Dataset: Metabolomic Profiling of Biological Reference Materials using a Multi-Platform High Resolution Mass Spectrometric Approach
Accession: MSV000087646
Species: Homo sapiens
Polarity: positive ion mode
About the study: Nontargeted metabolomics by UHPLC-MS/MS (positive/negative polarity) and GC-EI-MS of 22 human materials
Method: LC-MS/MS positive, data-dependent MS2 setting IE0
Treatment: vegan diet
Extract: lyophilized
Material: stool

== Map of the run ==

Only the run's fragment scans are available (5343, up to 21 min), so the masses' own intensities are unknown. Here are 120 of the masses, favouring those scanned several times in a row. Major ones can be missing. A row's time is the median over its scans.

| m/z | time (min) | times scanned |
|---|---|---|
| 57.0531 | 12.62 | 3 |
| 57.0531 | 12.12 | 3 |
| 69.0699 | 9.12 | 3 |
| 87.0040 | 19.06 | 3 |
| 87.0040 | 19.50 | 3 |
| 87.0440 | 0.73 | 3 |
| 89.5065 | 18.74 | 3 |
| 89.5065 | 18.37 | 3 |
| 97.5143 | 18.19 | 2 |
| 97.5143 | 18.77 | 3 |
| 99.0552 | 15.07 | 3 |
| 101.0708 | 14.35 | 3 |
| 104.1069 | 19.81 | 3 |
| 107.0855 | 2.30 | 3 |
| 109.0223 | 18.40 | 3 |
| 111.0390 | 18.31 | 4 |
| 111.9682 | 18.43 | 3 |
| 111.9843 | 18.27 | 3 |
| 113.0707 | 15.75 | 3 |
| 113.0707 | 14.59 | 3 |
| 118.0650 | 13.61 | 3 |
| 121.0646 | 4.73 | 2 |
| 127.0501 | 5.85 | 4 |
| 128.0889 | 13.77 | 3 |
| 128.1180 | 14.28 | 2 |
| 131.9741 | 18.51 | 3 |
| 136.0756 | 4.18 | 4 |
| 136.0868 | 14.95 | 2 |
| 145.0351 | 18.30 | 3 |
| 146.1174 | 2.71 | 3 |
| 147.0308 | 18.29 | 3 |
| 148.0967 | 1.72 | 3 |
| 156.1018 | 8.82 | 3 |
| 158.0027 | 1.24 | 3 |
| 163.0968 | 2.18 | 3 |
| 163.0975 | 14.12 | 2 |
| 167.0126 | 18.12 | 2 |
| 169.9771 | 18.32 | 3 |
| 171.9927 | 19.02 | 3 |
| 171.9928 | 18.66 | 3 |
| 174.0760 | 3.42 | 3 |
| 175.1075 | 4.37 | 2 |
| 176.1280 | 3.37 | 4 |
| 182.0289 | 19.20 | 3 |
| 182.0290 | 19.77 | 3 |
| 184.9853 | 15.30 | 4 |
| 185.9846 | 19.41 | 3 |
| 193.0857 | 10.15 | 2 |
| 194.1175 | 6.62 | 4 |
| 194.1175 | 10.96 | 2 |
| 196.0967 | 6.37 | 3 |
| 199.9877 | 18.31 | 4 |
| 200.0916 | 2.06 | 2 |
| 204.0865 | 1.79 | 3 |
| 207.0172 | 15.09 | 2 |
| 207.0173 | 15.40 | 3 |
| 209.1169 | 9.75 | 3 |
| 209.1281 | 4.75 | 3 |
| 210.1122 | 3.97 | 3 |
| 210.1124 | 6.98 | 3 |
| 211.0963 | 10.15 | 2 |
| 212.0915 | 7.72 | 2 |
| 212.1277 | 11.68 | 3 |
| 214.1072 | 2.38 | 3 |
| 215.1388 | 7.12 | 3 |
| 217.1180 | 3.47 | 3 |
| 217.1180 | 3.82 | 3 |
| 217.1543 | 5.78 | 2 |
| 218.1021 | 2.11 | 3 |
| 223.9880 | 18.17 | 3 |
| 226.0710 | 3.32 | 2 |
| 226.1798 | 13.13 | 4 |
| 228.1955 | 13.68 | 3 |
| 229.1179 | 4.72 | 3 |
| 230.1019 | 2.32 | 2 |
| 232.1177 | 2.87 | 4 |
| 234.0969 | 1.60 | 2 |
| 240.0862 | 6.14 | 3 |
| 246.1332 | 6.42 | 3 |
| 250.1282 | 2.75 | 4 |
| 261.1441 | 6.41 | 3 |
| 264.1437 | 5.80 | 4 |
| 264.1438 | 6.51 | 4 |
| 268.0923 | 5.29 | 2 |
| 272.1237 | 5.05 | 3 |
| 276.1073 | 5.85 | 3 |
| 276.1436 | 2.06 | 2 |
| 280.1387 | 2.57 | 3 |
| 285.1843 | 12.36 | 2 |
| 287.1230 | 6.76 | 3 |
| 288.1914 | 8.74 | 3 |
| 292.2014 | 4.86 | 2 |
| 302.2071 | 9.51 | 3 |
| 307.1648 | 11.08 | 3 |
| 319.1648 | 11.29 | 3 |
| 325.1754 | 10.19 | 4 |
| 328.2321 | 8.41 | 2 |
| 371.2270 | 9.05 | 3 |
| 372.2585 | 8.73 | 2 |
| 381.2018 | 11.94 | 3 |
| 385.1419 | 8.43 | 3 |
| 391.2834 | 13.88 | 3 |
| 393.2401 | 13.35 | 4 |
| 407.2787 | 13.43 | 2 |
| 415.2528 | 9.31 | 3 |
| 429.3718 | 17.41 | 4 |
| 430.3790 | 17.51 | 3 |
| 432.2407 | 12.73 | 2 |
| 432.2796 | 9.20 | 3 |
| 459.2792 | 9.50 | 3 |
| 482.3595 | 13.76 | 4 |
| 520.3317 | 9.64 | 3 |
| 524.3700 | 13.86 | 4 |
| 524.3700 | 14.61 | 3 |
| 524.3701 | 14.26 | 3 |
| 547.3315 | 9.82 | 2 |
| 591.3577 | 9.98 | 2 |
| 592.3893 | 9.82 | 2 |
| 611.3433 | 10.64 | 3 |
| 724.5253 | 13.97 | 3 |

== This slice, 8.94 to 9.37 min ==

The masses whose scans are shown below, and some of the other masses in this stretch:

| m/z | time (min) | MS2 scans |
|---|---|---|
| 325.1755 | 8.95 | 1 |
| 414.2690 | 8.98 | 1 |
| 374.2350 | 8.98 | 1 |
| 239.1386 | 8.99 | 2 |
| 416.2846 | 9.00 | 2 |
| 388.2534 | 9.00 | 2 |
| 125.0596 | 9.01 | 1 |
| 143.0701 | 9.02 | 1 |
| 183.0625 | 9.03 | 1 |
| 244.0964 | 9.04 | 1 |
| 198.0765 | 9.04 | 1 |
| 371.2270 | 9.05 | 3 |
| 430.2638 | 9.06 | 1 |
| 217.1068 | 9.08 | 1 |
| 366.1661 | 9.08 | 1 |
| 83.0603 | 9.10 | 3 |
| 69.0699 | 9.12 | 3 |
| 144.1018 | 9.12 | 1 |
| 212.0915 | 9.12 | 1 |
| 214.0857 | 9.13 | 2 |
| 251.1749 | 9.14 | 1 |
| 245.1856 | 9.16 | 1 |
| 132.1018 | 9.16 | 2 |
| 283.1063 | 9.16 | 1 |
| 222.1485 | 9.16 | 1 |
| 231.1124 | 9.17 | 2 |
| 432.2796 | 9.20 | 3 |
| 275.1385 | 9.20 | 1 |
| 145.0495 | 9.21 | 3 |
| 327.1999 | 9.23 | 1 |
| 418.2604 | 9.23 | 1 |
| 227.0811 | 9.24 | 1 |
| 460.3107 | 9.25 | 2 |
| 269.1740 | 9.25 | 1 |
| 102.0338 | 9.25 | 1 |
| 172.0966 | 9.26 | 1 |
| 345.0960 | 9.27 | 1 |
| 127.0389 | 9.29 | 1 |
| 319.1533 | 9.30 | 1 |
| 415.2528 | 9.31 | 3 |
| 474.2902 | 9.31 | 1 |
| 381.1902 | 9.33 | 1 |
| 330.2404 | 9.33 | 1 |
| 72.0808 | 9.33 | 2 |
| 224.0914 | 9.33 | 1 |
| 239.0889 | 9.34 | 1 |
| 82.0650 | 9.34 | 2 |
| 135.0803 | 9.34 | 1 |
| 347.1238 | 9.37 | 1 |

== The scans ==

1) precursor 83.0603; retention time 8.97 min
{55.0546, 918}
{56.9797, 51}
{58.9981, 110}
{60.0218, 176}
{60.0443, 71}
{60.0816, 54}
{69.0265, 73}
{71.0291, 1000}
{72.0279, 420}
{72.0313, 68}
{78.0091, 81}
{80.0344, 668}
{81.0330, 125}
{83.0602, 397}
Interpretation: Likely formula C4H6N2 ([M+H]+, ion C4H7N2+). Much of the strong signal is not assigned to this ion.

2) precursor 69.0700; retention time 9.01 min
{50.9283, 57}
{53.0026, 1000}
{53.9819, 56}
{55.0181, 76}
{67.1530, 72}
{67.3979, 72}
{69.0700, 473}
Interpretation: Tentative composition C5H9+. A better scan would help confirm this.

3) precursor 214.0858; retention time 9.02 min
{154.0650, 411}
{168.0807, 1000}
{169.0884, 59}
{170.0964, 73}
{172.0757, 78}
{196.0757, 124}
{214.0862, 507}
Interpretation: Likely formula C13H11NO2 ([M+H]+, ion C13H12NO2+). Confidence 0.72.
Peak assignments:
- 214.0862 precursor
- 196.0757 C13H10NO+ loss of H2O
- 172.0757 C11H10NO+ loss of C2H2O
- 170.0964 C12H12N+ loss of CO2
- 168.0807 C12H10N+ loss of CH2O2
- 154.0650 C11H8N+ loss of C2H4O2

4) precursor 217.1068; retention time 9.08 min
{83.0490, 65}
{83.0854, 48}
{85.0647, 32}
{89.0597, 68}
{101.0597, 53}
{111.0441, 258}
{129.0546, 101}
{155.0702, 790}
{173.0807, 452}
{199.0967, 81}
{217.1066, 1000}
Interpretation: Tentatively Lactone G (AA-DEG), O=C1CCCCC(=O)OCCOCCO1 or a related isomer (C10H16O5, [M+H]+). Confidence 0.62.
Structure candidates for C10H16O5 [M+H]+, most likely first:
- 0.31 Lactone G (AA-DEG), O=C1CCCCC(=O)OCCOCCO1
- 0.69 other
Peak assignments:
- 217.1066 precursor
- 199.0967 C10H15O4+ loss of H2O
- 173.0807 C8H13O4+ loss of C2H4O
- 155.0702 C8H11O3+ loss of C2H6O2
- 129.0546 C6H9O3+ loss of C4H8O2
- 111.0441 C6H7O2+
- 101.0597 C5H9O2+
- 89.0597 C4H9O2+
- 85.0647 C5H9O+
- 83.0854 C6H11+
- 83.0490 C5H7O+

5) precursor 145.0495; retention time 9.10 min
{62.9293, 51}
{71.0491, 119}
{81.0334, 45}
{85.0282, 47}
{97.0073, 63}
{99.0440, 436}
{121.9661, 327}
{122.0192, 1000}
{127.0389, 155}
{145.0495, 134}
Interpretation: Ion formula C6H9O4+; adduct and structure open. Much of the strong signal is not assigned to this ion.

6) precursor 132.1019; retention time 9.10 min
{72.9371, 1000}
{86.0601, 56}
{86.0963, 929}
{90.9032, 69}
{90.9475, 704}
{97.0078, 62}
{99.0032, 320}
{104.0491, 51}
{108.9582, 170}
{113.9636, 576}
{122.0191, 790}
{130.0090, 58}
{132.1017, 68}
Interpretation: Ion formula C6H14NO2+; adduct and structure open. Much of the strong signal is not assigned to this ion.

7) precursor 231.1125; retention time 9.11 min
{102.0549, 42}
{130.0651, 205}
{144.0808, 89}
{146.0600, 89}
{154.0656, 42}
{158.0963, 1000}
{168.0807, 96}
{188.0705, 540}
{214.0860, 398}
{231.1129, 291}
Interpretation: Level 2: Tetrahydroharman-3-carboxylic acid | C13H14N2O2 | [M+H]+ | c12[nH]c3ccccc3c1CC(C(=O)O)NC2C.
Peak assignments:
- 231.1129 precursor
- 214.0860 C13H12NO2+ loss of NH3
- 188.0705 C11H10NO2+ loss of C2H5N
- 168.0807 C12H10N+ loss of CH5NO2
- 158.0963 C11H12N+ loss of C2H3NO2
- 154.0656 C11H8N+ loss of C2H7NO2
- 146.0600 C9H8NO+ loss of C4H7NO
- 144.0808 C10H10N+ loss of C3H5NO2
- 130.0651 C9H8N+ indolylmethyl (quinolinium)
- 102.0549 C4H8NO2+

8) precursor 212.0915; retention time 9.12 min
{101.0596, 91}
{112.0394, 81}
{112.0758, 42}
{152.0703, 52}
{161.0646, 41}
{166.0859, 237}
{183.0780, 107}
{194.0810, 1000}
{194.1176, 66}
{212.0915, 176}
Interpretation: Likely formula C10H13NO4 ([M+H]+, ion C10H14NO4+). Confidence 0.92.
Peak assignments:
- 212.0915 precursor
- 194.0810 C10H12NO3+ loss of H2O
- 166.0859 C9H12NO2+ loss of CH2O2
- 152.0703 C8H10NO2+ loss of C2H4O2
- 112.0758 C6H10NO+
- 112.0394 C5H6NO2+
- 101.0596 C5H9O2+

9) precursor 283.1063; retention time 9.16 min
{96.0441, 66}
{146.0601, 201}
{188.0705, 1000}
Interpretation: Ion formula C16H15N2O3+; adduct and structure open. Confidence 0.94.
Structure candidates for C16H15N2O3 [M]+, most likely first:
- 0.23 O=C(O)C(Cc1c[nH]c2ccccc12)[n+]1cccc(O)c1 (in silico)
- 0.77 other
Peak assignments:
- 188.0705 C11H10NO2+ loss of C5H5NO
- 146.0601 C9H8NO+
- 96.0441 C5H6NO+

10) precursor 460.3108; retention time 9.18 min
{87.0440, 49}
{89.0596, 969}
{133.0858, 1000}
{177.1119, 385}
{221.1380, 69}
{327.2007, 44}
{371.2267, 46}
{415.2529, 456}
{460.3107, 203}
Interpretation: Tentatively PEG-10EO, CCOCCOCCOCCOCCOCCOCCOCCOCCOCCO (C20H42O10, [M+NH4]+). Confidence 0.55.
Structure candidates for C20H42O10 [M+NH4]+, most likely first:
- 0.55 PEG-10EO, CCOCCOCCOCCOCCOCCOCCOCCOCCOCCO
- 0.45 other
Peak assignments:
- 460.3107 precursor
- 415.2529 C18H39O10+ loss of C2H7N
- 371.2267 C16H35O9+ loss of C4H11NO
- 327.2007 C14H31O8+
- 221.1380 C10H21O5+
- 177.1119 C8H17O4+
- 133.0858 C6H13O3+
- 89.0596 C4H9O2+
- 87.0440 C4H7O2+

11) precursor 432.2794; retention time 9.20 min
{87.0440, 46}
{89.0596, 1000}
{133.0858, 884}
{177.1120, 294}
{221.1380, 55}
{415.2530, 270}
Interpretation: [M+NH4]+ of C18H38O10, probably Nonaethylene glycol, OCCOCCOCCOCCOCCOCCOCCOCCOCCO. Confidence 0.88. Likely class: Organooxygen compounds.
Structure candidates for C18H38O10 [M+NH4]+, most likely first:
- 0.88 Nonaethylene glycol, OCCOCCOCCOCCOCCOCCOCCOCCOCCO
- 0.12 other
Peak assignments:
- 415.2530 C18H39O10+ loss of NH3
- 221.1380 C10H21O5+
- 177.1120 C8H17O4+
- 133.0858 C6H13O3+
- 89.0596 C4H9O2+
- 87.0440 C4H7O2+

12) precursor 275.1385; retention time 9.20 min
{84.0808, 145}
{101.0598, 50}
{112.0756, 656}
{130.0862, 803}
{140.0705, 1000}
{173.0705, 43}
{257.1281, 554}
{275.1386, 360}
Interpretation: Likely formula C15H18N2O3 ([M+H]+, ion C15H19N2O3+). Confidence 0.96.
Structure candidates for C15H18N2O3 [M+H]+, most likely first:
- 0.10 O=C(O)CCCCNCC(=O)c1c[nH]c2ccccc12 (in silico)
- 0.90 other
Peak assignments:
- 275.1386 precursor
- 257.1281 C15H17N2O2+ loss of H2O
- 173.0705 C10H9N2O+
- 140.0705 C7H10NO2+
- 130.0862 C6H12NO2+
- 112.0756 C6H10NO+
- 101.0598 C5H9O2+
- 84.0808 C5H10N+

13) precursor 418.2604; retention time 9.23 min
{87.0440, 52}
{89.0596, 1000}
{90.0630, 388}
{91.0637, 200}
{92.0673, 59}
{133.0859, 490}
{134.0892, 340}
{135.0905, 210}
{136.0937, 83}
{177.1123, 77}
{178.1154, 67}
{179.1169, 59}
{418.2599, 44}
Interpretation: By mass alone: 133.0859 C6H13O3+, 89.0596 C4H9O2+, 87.0440 C4H7O2+.

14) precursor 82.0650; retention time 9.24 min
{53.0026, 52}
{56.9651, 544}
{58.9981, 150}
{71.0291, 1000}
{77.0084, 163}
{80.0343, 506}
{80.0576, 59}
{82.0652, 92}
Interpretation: Ion formula C5H8N+; adduct and structure open. This ion alone may not settle the call. Much of the strong signal is not assigned to this ion.

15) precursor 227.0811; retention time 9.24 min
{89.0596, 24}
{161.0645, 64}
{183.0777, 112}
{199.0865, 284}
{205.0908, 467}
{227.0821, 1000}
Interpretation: Mass differences fit CO to 199.0865. By mass alone: 89.0596 C4H9O2+.

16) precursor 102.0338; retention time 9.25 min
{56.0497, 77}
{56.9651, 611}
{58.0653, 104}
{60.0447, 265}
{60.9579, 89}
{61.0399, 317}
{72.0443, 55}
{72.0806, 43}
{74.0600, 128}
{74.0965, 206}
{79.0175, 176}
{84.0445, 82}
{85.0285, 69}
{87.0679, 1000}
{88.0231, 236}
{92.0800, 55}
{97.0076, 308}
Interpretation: No annotation.

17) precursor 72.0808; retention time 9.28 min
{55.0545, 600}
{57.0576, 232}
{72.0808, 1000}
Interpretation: Likely formula C4H9N ([M+H]+, ion C4H10N+). Confidence 0.92.
Structure candidates, most likely first:
- 0.38 Pyrrolidine, C1CCNC1 as [M+H]+
- 0.05 1-amino-2-methylpropan-2-ol, CC(C)(O)CN as [M+H-H2O]+
- 0.57 other
Peak assignments:
- 72.0808 precursor
- 55.0545 C4H7+ loss of NH3

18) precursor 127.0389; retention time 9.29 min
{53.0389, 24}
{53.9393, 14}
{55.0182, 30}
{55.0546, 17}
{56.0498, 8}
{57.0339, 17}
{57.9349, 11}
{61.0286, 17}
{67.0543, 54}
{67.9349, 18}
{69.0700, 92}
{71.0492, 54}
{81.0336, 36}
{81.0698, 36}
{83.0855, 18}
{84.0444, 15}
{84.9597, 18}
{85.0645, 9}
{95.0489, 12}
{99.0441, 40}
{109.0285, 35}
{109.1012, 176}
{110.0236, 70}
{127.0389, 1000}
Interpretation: Tentative composition C6H7O3+.

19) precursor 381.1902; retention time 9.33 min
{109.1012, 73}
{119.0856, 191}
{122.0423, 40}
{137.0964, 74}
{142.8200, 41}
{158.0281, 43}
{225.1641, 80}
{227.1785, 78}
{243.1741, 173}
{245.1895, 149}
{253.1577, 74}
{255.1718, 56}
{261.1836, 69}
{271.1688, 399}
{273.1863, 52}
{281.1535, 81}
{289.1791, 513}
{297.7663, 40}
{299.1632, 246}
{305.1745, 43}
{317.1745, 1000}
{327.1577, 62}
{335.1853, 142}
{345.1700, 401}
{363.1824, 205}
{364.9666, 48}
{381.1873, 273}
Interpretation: Likely formula C20H28O7 ([M+H]+, ion C20H29O7+). Confidence 0.81.
Peak assignments:
- 381.1873 precursor
- 345.1700 C20H25O5+ loss of 2 H2O
- 335.1853 C19H27O5+ loss of CH2O2
- 327.1577 C20H23O4+ loss of 3 H2O
- 317.1745 C19H25O4+ loss of CH2O2 + H2O
- 305.1745 C18H25O4+ loss of C2H4O3
- 299.1632 C19H23O3+
- 289.1791 C18H25O3+ loss of C2H4O4
- 281.1535 C19H21O2+
- 271.1688 C18H23O2+
- 253.1577 C18H21O+
- 245.1895 C17H25O+
- 243.1741 C17H23O+
- 227.1785 C17H23+
- 225.1641 C17H21+
- 137.0964 C9H13O+
- 119.0856 C9H11+
- 109.1012 C8H13+

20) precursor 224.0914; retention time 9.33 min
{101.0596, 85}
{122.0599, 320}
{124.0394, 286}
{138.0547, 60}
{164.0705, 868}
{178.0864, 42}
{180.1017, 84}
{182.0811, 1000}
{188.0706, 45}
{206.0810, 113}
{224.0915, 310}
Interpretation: Likely formula C11H13NO4 ([M+H]+, ion C11H14NO4+). Confidence 0.95. Likely class: Phenylpropanoic acids.
Structure candidates for C11H13NO4 [M+H]+, most likely first:
- 0.26 3-(3-acetamido-4-hydroxyphenyl)propanoic acid, CC(=O)Nc1cc(CCC(=O)O)ccc1O
- 0.74 other
Peak assignments:
- 224.0915 precursor
- 206.0810 C11H12NO3+ loss of H2O
- 188.0706 C11H10NO2+ loss of 2 H2O
- 182.0811 C9H12NO3+ loss of C2H2O
- 180.1017 C10H14NO2+ loss of CO2
- 178.0864 C10H12NO2+ loss of CH2O2
- 164.0705 C9H10NO2+ loss of C2H4O2
- 138.0547 C7H8NO2+ loss of C4H6O2
- 124.0394 C6H6NO2+
- 122.0599 C7H8NO+
- 101.0596 C5H9O2+

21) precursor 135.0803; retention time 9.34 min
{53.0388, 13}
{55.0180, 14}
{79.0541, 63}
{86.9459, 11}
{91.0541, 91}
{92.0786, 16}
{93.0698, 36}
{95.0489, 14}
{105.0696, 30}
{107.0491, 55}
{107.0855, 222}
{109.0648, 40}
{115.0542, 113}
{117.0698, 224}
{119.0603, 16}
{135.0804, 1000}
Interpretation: Ion formula C9H11O+; adduct and structure open. Confidence 1.00.
Peak assignments:
- 135.0804 precursor
- 117.0698 C9H9+ loss of H2O
- 109.0648 C7H9O+ loss of C2H2
- 107.0855 C8H11+ loss of CO
- 107.0491 C7H7O+ loss of C2H4
- 105.0696 C8H9+ loss of CH2O
- 95.0489 C6H7O+ loss of C3H4
- 93.0698 C7H9+ loss of C2H2O
- 91.0541 C7H7+ loss of C2H4O
- 79.0541 C6H7+ loss of C3H4O
- 55.0180 C3H3O+ loss of C6H8
- 53.0388 C4H5+ loss of C5H6O

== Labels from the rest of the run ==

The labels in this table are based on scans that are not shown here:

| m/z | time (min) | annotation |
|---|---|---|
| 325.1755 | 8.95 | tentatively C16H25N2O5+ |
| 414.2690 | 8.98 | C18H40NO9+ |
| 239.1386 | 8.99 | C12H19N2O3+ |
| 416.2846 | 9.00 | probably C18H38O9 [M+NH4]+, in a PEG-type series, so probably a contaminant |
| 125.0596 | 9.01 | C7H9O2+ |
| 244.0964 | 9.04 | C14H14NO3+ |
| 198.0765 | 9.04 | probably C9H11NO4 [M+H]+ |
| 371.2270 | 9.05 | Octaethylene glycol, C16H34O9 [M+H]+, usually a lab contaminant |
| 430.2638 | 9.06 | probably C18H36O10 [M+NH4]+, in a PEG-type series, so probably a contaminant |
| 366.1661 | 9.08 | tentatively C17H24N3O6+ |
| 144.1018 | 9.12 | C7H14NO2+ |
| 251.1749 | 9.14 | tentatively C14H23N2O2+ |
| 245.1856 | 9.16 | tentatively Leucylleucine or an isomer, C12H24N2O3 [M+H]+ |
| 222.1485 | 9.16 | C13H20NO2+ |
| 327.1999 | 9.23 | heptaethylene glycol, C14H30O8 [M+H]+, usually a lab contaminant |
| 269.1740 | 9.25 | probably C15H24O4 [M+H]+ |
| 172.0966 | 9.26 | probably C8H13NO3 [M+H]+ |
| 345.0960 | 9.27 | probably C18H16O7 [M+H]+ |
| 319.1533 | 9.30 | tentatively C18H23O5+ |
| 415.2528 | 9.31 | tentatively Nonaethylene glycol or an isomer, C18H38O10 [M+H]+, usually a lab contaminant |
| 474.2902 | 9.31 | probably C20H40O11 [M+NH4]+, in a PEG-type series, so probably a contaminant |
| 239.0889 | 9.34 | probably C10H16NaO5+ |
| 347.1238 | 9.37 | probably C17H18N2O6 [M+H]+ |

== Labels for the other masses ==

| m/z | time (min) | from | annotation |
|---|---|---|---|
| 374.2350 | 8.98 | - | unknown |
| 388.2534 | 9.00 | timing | probably [M+NH4]+ of the molecule that gives 371.2270 (Octaethylene glycol), usually a lab contaminant |
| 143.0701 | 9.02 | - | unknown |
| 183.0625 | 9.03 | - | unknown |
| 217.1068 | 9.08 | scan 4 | tentatively Lactone G (AA-DEG) or an isomer, C10H16O5 [M+H]+, usually a lab contaminant |
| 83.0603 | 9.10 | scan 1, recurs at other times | probably C4H6N2 [M+H]+ (the spectrum may be mixed) (perhaps background, or a peak's tail) |
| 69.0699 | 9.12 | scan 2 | tentatively C5H9+ |
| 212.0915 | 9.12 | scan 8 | probably C10H13NO4 [M+H]+ |
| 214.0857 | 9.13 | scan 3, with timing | probably [M+H-NH3]+ of the molecule that gives 231.1124 (putatively Tetrahydroharman-3-carboxylic acid) |
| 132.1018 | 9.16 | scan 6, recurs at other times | probably C6H14NO2+ (the spectrum may be mixed) (perhaps background, or a peak's tail) |
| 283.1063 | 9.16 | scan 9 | C16H15N2O3+ |
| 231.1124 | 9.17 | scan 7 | putatively Tetrahydroharman-3-carboxylic acid, C13H14N2O2 [M+H]+ |
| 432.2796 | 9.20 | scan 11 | likely Nonaethylene glycol, C18H38O10 [M+NH4]+, usually a lab contaminant |
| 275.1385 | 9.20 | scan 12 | probably C15H18N2O3 [M+H]+ |
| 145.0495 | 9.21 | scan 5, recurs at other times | probably C6H9O4+ (the spectrum may be mixed) (perhaps background, or a peak's tail) |
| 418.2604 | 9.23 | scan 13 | unknown |
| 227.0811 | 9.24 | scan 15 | unknown |
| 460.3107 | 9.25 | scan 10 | tentatively PEG-10EO, C20H42O10 [M+NH4]+, usually a lab contaminant |
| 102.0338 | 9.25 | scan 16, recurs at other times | unknown (perhaps background, or a peak's tail) |
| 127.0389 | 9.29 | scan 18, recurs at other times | tentatively C6H7O3+ (perhaps background, or a peak's tail) |
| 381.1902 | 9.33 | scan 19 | probably C20H28O7 [M+H]+ |
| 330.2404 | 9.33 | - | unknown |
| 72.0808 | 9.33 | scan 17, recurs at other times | probably C4H9N [M+H]+ (perhaps background, or a peak's tail) |
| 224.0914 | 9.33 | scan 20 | probably C11H13NO4 [M+H]+ |
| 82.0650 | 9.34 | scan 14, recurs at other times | probably C5H8N+ (the spectrum may be mixed) (perhaps background, or a peak's tail) |
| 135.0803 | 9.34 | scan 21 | C9H11O+ |

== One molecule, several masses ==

- At 9.05 min, 2 masses probably come from one molecule, Octaethylene glycol (C16H34O9), usually a lab contaminant: 371.2270 [M+H]+ and 388.2534 [M+NH4]+.
- At 9.17 min, 2 masses probably come from one molecule, putatively Tetrahydroharman-3-carboxylic acid (C13H14N2O2): 231.1124 [M+H]+ and 214.0857 [M+H-NH3]+.